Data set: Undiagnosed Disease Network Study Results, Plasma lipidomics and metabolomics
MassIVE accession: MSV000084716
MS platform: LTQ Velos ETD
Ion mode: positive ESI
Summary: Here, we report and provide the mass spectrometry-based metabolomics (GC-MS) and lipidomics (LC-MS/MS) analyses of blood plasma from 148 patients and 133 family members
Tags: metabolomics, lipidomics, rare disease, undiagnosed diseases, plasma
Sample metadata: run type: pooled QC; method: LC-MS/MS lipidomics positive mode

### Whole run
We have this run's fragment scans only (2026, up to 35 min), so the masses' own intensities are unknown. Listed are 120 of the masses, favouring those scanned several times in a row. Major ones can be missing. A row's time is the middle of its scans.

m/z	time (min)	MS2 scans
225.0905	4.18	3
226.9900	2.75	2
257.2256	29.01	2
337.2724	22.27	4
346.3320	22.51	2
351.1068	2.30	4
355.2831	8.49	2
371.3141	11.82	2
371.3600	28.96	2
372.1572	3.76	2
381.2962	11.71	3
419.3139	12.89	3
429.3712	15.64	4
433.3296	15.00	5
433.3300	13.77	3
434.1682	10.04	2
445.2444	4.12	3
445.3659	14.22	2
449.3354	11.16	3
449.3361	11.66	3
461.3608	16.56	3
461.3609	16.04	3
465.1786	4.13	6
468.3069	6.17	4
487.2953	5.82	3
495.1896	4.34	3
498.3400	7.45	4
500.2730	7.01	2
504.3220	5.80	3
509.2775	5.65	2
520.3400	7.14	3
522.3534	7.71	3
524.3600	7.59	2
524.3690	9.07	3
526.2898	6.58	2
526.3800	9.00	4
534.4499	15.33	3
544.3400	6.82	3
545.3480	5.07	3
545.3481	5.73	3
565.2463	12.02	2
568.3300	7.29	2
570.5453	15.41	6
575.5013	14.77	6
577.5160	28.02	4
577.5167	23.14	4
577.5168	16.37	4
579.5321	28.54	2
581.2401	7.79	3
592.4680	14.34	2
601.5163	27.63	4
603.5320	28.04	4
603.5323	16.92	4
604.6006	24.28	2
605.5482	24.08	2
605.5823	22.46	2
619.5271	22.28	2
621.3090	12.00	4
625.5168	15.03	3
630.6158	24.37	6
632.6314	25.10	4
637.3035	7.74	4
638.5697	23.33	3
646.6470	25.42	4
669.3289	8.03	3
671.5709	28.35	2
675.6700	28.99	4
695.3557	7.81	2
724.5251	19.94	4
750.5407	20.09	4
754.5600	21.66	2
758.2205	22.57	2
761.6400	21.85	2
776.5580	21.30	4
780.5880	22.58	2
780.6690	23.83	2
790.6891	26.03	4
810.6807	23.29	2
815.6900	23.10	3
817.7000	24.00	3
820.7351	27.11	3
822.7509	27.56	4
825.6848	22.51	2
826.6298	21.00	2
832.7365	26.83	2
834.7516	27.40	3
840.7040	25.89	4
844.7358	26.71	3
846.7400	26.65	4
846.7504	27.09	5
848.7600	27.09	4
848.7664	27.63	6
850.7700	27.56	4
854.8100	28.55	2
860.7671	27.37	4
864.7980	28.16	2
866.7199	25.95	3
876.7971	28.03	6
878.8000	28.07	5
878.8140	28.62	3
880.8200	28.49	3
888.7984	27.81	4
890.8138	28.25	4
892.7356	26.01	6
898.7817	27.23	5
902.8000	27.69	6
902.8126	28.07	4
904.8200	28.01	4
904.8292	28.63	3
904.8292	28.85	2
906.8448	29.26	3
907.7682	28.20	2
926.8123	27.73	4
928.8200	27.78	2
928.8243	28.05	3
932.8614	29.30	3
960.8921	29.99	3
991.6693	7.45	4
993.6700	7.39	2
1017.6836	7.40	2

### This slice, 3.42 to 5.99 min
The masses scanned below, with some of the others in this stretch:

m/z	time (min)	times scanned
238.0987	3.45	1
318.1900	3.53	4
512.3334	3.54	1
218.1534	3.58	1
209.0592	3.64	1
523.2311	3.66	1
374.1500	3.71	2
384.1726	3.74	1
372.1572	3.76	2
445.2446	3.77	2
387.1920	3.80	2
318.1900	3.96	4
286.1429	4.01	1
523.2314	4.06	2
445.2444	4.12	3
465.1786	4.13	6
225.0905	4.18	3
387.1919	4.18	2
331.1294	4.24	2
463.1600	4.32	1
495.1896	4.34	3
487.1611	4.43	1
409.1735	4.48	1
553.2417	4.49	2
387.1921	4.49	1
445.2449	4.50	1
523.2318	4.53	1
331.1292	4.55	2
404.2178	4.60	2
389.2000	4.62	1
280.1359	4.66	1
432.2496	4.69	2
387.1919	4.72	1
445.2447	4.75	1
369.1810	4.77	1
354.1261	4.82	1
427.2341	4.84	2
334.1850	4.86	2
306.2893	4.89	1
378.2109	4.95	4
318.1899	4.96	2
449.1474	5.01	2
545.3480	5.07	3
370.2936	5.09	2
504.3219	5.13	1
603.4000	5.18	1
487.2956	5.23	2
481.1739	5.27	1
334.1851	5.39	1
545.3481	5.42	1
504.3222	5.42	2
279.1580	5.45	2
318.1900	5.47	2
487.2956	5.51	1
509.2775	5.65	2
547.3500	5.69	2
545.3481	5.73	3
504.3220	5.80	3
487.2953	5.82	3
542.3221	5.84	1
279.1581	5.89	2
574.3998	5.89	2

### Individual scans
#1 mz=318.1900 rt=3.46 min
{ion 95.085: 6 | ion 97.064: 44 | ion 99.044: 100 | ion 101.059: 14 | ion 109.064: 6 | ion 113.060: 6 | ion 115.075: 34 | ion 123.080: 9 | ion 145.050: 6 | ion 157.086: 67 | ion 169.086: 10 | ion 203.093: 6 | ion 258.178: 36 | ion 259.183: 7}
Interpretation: C15H28NO6+; most likely C15H24O6 as [M+NH4]+. No structure assigned. (p = 0.91).
Assigned peaks:
  95.085 C7H11+
  97.064 C6H9O+
  99.044 C5H7O2+
  101.059 C5H9O2+
  109.064 C7H9O+
  113.060 C6H9O2+
  115.075 C6H11O2+
  123.080 C8H11O+
  145.050 C6H9O4+
  157.086 C8H13O3+
  169.086 C9H13O3+

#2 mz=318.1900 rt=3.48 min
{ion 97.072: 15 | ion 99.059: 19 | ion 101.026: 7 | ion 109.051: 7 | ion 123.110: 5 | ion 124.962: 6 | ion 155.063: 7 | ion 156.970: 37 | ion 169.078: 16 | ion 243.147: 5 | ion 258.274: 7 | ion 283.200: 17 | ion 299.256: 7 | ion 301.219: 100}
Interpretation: Ion formula C15H28NO6+; adduct and structure open. This scan alone may not settle the call. Much of the strong signal is not assigned to this ion.

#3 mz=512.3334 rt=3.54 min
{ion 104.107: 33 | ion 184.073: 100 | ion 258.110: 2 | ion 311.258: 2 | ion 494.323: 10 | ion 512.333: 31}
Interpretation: A weak lead: LPC 16:0;O, C24H50NO8P, [M+H]+. (p = 0.99).
Assigned peaks:
  104.107 C5H14NO+
  184.073 C5H15NO4P+
  494.323 C24H49NO7P+
  512.333 C24H51NO8P+ (precursor)

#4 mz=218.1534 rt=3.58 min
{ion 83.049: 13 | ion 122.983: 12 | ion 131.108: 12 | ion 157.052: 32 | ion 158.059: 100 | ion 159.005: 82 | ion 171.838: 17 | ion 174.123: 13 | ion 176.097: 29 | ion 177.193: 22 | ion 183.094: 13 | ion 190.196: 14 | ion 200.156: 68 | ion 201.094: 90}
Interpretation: Small ions: 83.049 C5H7O+.

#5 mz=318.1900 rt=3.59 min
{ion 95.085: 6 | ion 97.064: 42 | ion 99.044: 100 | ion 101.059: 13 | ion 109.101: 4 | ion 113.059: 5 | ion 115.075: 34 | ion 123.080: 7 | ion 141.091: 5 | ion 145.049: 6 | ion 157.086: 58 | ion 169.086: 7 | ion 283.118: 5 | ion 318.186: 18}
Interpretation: C15H28NO6+; most likely C15H24O6 as [M+NH4]+. No structure assigned. (p = 0.93).
Assigned peaks:
  95.085 C7H11+
  97.064 C6H9O+
  99.044 C5H7O2+
  101.059 C5H9O2+
  113.059 C6H9O2+
  115.075 C6H11O2+
  123.080 C8H11O+
  141.091 C8H13O2+
  145.049 C6H9O4+
  157.086 C8H13O3+
  169.086 C9H13O3+

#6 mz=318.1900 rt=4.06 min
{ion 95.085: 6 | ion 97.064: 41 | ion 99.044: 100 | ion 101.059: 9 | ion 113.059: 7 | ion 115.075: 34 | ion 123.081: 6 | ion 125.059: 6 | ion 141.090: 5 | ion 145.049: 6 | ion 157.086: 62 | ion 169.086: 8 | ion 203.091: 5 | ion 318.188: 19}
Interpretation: Ion formula C15H28NO6+; adduct and structure open. (p = 0.99).
Assigned peaks:
  95.085 C7H11+
  97.064 C6H9O+
  99.044 C5H7O2+
  101.059 C5H9O2+
  113.059 C6H9O2+
  115.075 C6H11O2+
  123.081 C8H11O+
  125.059 C7H9O2+
  141.090 C8H13O2+
  145.049 C6H9O4+
  157.086 C8H13O3+
  169.086 C9H13O3+
  203.091 C9H15O5+
  318.188 C15H28NO6+ (precursor)

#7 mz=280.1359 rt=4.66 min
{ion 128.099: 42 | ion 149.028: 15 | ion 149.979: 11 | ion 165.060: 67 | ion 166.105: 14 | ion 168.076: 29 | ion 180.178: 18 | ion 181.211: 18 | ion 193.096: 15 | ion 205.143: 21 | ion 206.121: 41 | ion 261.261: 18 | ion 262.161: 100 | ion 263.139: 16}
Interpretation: Ion formula C15H22NO2S+; adduct and structure open. This scan alone may not settle the call. Much of the strong signal is not assigned to this ion.

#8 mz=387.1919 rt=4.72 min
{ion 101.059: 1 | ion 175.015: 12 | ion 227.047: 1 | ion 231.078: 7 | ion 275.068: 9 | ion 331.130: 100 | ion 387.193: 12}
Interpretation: Tentative composition C21H32KO4+. Another ion of the same compound would help confirm this. (p = 0.54).
Assigned peaks:
  175.015 C8H8KO2+
  231.078 C12H16KO2+
  275.068 C13H16KO4+
  331.130 C17H24KO4+
  387.193 C21H32KO4+ (precursor)

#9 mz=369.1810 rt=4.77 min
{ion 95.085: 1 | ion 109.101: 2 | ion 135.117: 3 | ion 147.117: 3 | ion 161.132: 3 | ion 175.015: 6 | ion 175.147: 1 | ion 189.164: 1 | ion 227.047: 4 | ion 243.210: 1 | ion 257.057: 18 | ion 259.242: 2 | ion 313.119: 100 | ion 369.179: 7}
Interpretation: Tentative composition C21H25N2O4+. This scan alone may not settle the call.

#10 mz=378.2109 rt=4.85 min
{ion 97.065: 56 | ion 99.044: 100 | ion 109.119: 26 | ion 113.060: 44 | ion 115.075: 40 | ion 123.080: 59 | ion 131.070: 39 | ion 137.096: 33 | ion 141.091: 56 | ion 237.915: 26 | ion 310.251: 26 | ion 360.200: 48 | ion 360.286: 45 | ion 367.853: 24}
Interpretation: Ion formula C17H32NO8+; adduct and structure open. (p = 0.91).
Assigned peaks:
  97.065 C6H9O+
  99.044 C5H7O2+
  113.060 C6H9O2+
  115.075 C6H11O2+
  123.080 C8H11O+
  131.070 C6H11O3+
  137.096 C9H13O+
  141.091 C8H13O2+

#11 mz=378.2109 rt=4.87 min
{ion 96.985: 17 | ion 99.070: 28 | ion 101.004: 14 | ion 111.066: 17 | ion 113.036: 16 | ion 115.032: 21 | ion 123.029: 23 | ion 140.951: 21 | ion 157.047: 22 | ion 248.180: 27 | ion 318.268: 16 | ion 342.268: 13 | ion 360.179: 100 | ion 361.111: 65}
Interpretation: Tentative composition C17H32NO8+. This scan alone may not settle the call. Much of the strong signal is not assigned to this ion.

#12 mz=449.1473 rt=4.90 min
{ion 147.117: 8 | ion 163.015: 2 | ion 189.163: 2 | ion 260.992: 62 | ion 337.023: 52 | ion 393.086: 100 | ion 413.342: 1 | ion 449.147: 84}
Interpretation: Precursor loses C4H8 to 393.086. Small ions: 147.117 C11H15+. Formula candidates: C19H31O8P2+ 0.50; C24H27NaO5P+ 0.13.

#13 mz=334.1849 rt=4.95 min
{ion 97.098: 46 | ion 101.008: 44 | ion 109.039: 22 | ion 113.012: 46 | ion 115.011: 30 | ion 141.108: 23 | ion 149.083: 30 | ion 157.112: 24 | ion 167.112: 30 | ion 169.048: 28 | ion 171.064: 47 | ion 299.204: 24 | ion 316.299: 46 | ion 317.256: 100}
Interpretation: Ion formula C15H28NO7+; adduct and structure open. This scan alone may not settle the call. Much of the strong signal is not assigned to this ion.

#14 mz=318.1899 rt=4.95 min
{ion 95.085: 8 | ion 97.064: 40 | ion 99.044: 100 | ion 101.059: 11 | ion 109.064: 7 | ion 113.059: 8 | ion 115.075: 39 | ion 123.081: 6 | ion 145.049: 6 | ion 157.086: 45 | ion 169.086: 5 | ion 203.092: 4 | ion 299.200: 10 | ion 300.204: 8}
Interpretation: C15H28NO6+; most likely C15H24O6 as [M+NH4]+. No structure assigned. (p = 0.92).
Assigned peaks:
  95.085 C7H11+
  97.064 C6H9O+
  99.044 C5H7O2+
  101.059 C5H9O2+
  109.064 C7H9O+
  113.059 C6H9O2+
  115.075 C6H11O2+
  123.081 C8H11O+
  145.049 C6H9O4+
  157.086 C8H13O3+
  169.086 C9H13O3+
  203.092 C9H15O5+

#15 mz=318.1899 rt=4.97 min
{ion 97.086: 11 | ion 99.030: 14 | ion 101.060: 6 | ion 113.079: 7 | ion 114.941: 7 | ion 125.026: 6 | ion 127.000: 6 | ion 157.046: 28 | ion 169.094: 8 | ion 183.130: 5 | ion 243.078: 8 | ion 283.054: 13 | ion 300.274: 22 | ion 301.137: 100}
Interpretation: Ion formula C15H28NO6+; adduct and structure open. This scan alone may not settle the call. Much of the strong signal is not assigned to this ion.

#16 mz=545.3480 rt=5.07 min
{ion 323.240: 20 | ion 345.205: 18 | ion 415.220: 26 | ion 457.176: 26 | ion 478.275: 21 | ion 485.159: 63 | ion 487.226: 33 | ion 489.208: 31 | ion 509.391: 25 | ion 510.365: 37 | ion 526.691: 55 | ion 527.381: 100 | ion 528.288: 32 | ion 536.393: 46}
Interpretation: Tentative composition C31H50N2O4P+. Another ion of the same compound would help confirm this. Much of the strong signal is not assigned to this ion.

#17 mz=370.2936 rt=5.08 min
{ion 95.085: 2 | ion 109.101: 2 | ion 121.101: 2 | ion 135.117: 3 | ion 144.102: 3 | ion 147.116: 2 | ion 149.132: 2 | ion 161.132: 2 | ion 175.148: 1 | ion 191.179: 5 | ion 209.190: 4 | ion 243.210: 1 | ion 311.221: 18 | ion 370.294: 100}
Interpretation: Ion formula C21H40NO4+; adduct and structure open. (p = 1.00).
Assigned peaks:
  95.085 C7H11+
  109.101 C8H13+
  121.101 C9H13+
  135.117 C10H15+
  144.102 C7H14NO2+
  147.116 C11H15+
  149.132 C11H17+
  161.132 C12H17+
  175.148 C13H19+
  191.179 C14H23+
  209.190 C14H25O+
  243.210 C18H27+
  311.221 C18H31O4+
  370.294 C21H40NO4+ (precursor)

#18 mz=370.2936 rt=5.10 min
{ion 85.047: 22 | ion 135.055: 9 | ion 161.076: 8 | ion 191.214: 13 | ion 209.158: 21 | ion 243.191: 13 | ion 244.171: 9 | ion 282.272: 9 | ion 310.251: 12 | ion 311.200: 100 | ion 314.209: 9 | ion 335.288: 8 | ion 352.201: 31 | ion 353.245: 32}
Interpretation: Tentative composition C21H40NO4+. Much of the strong signal is not assigned to this ion.

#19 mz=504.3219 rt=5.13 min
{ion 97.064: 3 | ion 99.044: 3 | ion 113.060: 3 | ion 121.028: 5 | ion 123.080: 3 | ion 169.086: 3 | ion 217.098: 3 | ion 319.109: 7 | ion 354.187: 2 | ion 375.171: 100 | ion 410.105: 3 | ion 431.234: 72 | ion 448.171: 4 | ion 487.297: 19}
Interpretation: Tentative composition C29H47NO4P+. (p = 0.59).
Assigned peaks:
  319.109 C17H20O4P+
  375.171 C21H28O4P+
  431.234 C25H36O4P+
  487.297 C29H44O4P+
Chance of each structure for C29H43O4P [M+NH4]+:
  CC(C)(C)c1cc2c(c(C(C)(C)C)c1)OP(=O)(O)Oc1c(cc(C(C)(C)C)cc1C(C)(C)C)C2 0.47
  other 0.53

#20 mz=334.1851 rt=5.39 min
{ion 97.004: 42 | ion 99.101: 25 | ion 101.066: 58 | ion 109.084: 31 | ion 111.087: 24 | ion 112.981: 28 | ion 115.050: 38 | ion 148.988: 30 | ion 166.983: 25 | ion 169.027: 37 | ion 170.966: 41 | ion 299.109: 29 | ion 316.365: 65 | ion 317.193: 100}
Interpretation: Ion formula C15H28NO7+; adduct and structure open. This scan alone may not settle the call. Much of the strong signal is not assigned to this ion.

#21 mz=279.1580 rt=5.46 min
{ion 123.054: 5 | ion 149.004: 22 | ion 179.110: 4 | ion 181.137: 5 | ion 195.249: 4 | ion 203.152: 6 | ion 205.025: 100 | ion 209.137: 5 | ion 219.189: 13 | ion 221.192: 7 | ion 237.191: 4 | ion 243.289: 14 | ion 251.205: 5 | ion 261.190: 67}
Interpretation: Ion formula C16H23O4+; adduct and structure open. This scan alone may not settle the call. Much of the strong signal is not assigned to this ion.

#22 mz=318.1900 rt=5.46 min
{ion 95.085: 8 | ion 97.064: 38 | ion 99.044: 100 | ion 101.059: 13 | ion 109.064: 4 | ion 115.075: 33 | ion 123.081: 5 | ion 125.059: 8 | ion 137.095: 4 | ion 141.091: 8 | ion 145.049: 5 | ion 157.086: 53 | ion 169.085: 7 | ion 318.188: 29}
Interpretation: Ion formula C15H28NO6+; adduct and structure open. (p = 0.99).
Assigned peaks:
  95.085 C7H11+
  97.064 C6H9O+
  99.044 C5H7O2+
  101.059 C5H9O2+
  109.064 C7H9O+
  115.075 C6H11O2+
  123.081 C8H11O+
  125.059 C7H9O2+
  137.095 C9H13O+
  141.091 C8H13O2+
  145.049 C6H9O4+
  157.086 C8H13O3+
  169.085 C9H13O3+
  318.188 C15H28NO6+ (precursor)

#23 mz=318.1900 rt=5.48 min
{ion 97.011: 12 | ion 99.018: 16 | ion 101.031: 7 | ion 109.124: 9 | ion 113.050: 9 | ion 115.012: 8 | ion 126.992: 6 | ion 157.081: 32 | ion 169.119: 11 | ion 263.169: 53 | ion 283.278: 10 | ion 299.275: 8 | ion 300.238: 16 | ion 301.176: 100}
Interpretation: Ion formula C15H28NO6+; adduct and structure open. This scan alone may not settle the call. Much of the strong signal is not assigned to this ion.

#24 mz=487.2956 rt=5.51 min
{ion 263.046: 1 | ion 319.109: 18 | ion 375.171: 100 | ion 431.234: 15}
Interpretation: [M+H]+ of C29H43O4P; best candidate, uncertain: CC(C)(C)c1cc2c(c(C(C)(C)C)c1)OP(=O)(O)Oc1c(cc(C(C)(C)C)cc1C(C)(C)C)C2. (p = 0.54).
Assigned peaks:
  319.109 C17H20O4P+
  375.171 C21H28O4P+
  431.234 C25H36O4P+
Chance of each structure for C29H43O4P [M+H]+:
  CC(C)(C)c1cc2c(c(C(C)(C)C)c1)OP(=O)(O)Oc1c(cc(C(C)(C)C)cc1C(C)(C)C)C2 0.54
  CC(C)(C)c1ccc2c(C(C)(C)C)c1Cc1c(C(C)(C)C)ccc(c1C(C)(C)C)OP(=O)(O)O2 0.04
  COP1(=O)Oc2c(cc(C(C)(C)C)cc2C(C)(C)C)-c2cc(C(C)(C)C)cc(C(C)(C)C)c2O1 0.04
  CC(C)(C)c1cc2c(c(C(C)(C)C)c1)Cc1c(cc(C(C)(C)C)cc1C(C)(C)C)OP(=O)(O)O2 0.04
  other 0.34

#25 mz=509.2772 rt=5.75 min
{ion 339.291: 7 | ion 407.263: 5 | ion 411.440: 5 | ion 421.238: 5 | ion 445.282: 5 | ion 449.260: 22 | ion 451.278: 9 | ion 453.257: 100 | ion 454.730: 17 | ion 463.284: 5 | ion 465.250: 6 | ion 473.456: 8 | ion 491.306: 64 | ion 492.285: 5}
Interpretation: Tentative composition C29H43NaO4P+. Another ion of the same compound would help confirm this.

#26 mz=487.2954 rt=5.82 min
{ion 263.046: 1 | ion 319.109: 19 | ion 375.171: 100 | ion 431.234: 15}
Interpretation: [M+H]+ of C29H43O4P; best candidate, uncertain: CC(C)(C)c1cc2c(c(C(C)(C)C)c1)OP(=O)(O)Oc1c(cc(C(C)(C)C)cc1C(C)(C)C)C2. (p = 0.54). Likely class: Organic phosphoric acids and derivatives.
Assigned peaks:
  319.109 C17H20O4P+
  375.171 C21H28O4P+
  431.234 C25H36O4P+
Chance of each structure for C29H43O4P [M+H]+:
  CC(C)(C)c1cc2c(c(C(C)(C)C)c1)OP(=O)(O)Oc1c(cc(C(C)(C)C)cc1C(C)(C)C)C2 0.54
  CC(C)(C)c1ccc2c(C(C)(C)C)c1Cc1c(C(C)(C)C)ccc(c1C(C)(C)C)OP(=O)(O)O2 0.04
  COP1(=O)Oc2c(cc(C(C)(C)C)cc2C(C)(C)C)-c2cc(C(C)(C)C)cc(C(C)(C)C)c2O1 0.04
  CC(C)(C)c1cc2c(c(C(C)(C)C)c1)Cc1c(cc(C(C)(C)C)cc1C(C)(C)C)OP(=O)(O)O2 0.04
  other 0.34

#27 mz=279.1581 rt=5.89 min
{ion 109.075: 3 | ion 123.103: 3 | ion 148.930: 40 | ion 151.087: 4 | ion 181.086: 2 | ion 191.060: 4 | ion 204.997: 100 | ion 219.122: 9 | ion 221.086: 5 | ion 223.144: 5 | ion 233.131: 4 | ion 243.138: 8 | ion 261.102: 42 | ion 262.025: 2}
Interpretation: Ion formula C16H23O4+; adduct and structure open. This scan alone may not settle the call. Much of the strong signal is not assigned to this ion.

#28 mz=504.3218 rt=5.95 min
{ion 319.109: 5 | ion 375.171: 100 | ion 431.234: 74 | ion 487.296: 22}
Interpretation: Appears at about the same time as scan 26, and together they fit one molecule, C29H43O4P, as [M+H]+ there and [M+NH4]+ here. So this ion is probably C29H47NO4P+.
Assigned peaks:
  319.109 C17H20O4P+
  375.171 C21H28O4P+
  431.234 C25H36O4P+
  487.296 C29H44O4P+
Chance of each structure for C29H43O4P [M+NH4]+:
  CC(C)(C)c1cc2c(c(C(C)(C)C)c1)OP(=O)(O)Oc1c(cc(C(C)(C)C)cc1C(C)(C)C)C2 0.47
  other 0.53

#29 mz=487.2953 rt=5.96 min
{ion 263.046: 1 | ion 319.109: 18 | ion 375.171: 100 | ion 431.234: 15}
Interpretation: [M+H]+ of C29H43O4P; best candidate, uncertain: CC(C)(C)c1cc2c(c(C(C)(C)C)c1)OP(=O)(O)Oc1c(cc(C(C)(C)C)cc1C(C)(C)C)C2. (p = 0.54).
Assigned peaks:
  319.109 C17H20O4P+
  375.171 C21H28O4P+
  431.234 C25H36O4P+
Chance of each structure for C29H43O4P [M+H]+:
  CC(C)(C)c1cc2c(c(C(C)(C)C)c1)OP(=O)(O)Oc1c(cc(C(C)(C)C)cc1C(C)(C)C)C2 0.54
  CC(C)(C)c1ccc2c(C(C)(C)C)c1Cc1c(C(C)(C)C)ccc(c1C(C)(C)C)OP(=O)(O)O2 0.04
  COP1(=O)Oc2c(cc(C(C)(C)C)cc2C(C)(C)C)-c2cc(C(C)(C)C)cc(C(C)(C)C)c2O1 0.04
  CC(C)(C)c1cc2c(c(C(C)(C)C)c1)Cc1c(cc(C(C)(C)C)cc1C(C)(C)C)OP(=O)(O)O2 0.04
  other 0.34

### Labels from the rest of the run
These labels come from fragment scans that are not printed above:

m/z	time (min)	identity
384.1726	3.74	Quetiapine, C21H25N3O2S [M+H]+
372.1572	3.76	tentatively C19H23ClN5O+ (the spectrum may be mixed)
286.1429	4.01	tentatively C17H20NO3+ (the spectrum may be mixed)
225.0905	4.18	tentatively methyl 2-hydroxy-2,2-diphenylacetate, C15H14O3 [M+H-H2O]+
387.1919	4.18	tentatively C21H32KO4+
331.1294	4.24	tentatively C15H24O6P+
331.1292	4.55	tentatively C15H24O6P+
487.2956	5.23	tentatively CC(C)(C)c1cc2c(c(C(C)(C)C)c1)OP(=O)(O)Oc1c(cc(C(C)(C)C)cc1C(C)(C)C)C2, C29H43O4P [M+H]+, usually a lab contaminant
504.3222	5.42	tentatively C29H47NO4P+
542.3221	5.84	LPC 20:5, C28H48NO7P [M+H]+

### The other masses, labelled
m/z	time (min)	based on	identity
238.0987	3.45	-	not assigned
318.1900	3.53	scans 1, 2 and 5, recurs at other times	probably C15H24O6 [M+NH4]+ (perhaps background, or a peak's tail)
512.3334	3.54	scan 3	tentatively LPC 16:0;O, C24H50NO8P [M+H]+
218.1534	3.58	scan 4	not assigned
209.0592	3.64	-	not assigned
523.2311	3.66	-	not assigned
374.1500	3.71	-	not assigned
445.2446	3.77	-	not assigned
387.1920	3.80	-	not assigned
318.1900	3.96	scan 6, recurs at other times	C15H28NO6+ (perhaps background, or a peak's tail)
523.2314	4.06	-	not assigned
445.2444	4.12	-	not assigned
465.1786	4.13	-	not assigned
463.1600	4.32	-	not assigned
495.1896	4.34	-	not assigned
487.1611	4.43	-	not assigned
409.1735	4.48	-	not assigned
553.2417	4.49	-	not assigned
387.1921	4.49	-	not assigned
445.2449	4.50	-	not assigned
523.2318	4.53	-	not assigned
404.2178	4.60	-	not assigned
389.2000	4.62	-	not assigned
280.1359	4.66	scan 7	probably C15H22NO2S+ (the spectrum may be mixed)
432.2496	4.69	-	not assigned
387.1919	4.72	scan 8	tentatively C21H32KO4+
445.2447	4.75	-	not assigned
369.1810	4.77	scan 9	tentatively C21H25N2O4+
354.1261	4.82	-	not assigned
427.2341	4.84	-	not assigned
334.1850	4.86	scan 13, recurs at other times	probably C15H28NO7+ (the spectrum may be mixed) (perhaps background, or a peak's tail)
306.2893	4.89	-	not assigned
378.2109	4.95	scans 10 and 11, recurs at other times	C17H32NO8+ (perhaps background, or a peak's tail)
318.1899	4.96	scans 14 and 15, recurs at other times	probably C15H24O6 [M+NH4]+ (perhaps background, or a peak's tail)
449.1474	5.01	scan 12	not assigned
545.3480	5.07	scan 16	tentatively C31H50N2O4P+ (the spectrum may be mixed)
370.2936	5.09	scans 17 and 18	C21H40NO4+
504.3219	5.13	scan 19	tentatively C29H47NO4P+
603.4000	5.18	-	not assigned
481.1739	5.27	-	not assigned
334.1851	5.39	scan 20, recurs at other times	probably C15H28NO7+ (the spectrum may be mixed) (perhaps background, or a peak's tail)
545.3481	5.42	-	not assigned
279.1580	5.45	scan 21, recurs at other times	probably C16H23O4+ (the spectrum may be mixed) (perhaps background, or a peak's tail)
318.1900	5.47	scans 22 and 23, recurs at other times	C15H28NO6+ (perhaps background, or a peak's tail)
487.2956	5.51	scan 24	tentatively CC(C)(C)c1cc2c(c(C(C)(C)C)c1)OP(=O)(O)Oc1c(cc(C(C)(C)C)cc1C(C)(C)C)C2, C29H43O4P [M+H]+, usually a lab contaminant
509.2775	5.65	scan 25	tentatively C29H43NaO4P+
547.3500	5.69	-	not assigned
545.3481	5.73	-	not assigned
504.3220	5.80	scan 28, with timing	probably [M+NH4]+ of the molecule that gives 487.2953 (C29H43O4P), usually a lab contaminant
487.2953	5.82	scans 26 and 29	tentatively CC(C)(C)c1cc2c(c(C(C)(C)C)c1)OP(=O)(O)Oc1c(cc(C(C)(C)C)cc1C(C)(C)C)C2, C29H43O4P [M+H]+, usually a lab contaminant
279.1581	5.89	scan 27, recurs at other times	probably C16H23O4+ (the spectrum may be mixed) (perhaps background, or a peak's tail)
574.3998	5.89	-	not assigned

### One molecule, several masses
- At 5.82 min, 2 masses probably come from one molecule, tentatively CC(C)(C)c1cc2c(c(C(C)(C)C)c1)OP(=O)(O)Oc1c(cc(C(C)(C)C)cc1C(C)(C)C)C2 (C29H43O4P), usually a lab contaminant: 487.2953 [M+H]+ and 504.3220 [M+NH4]+.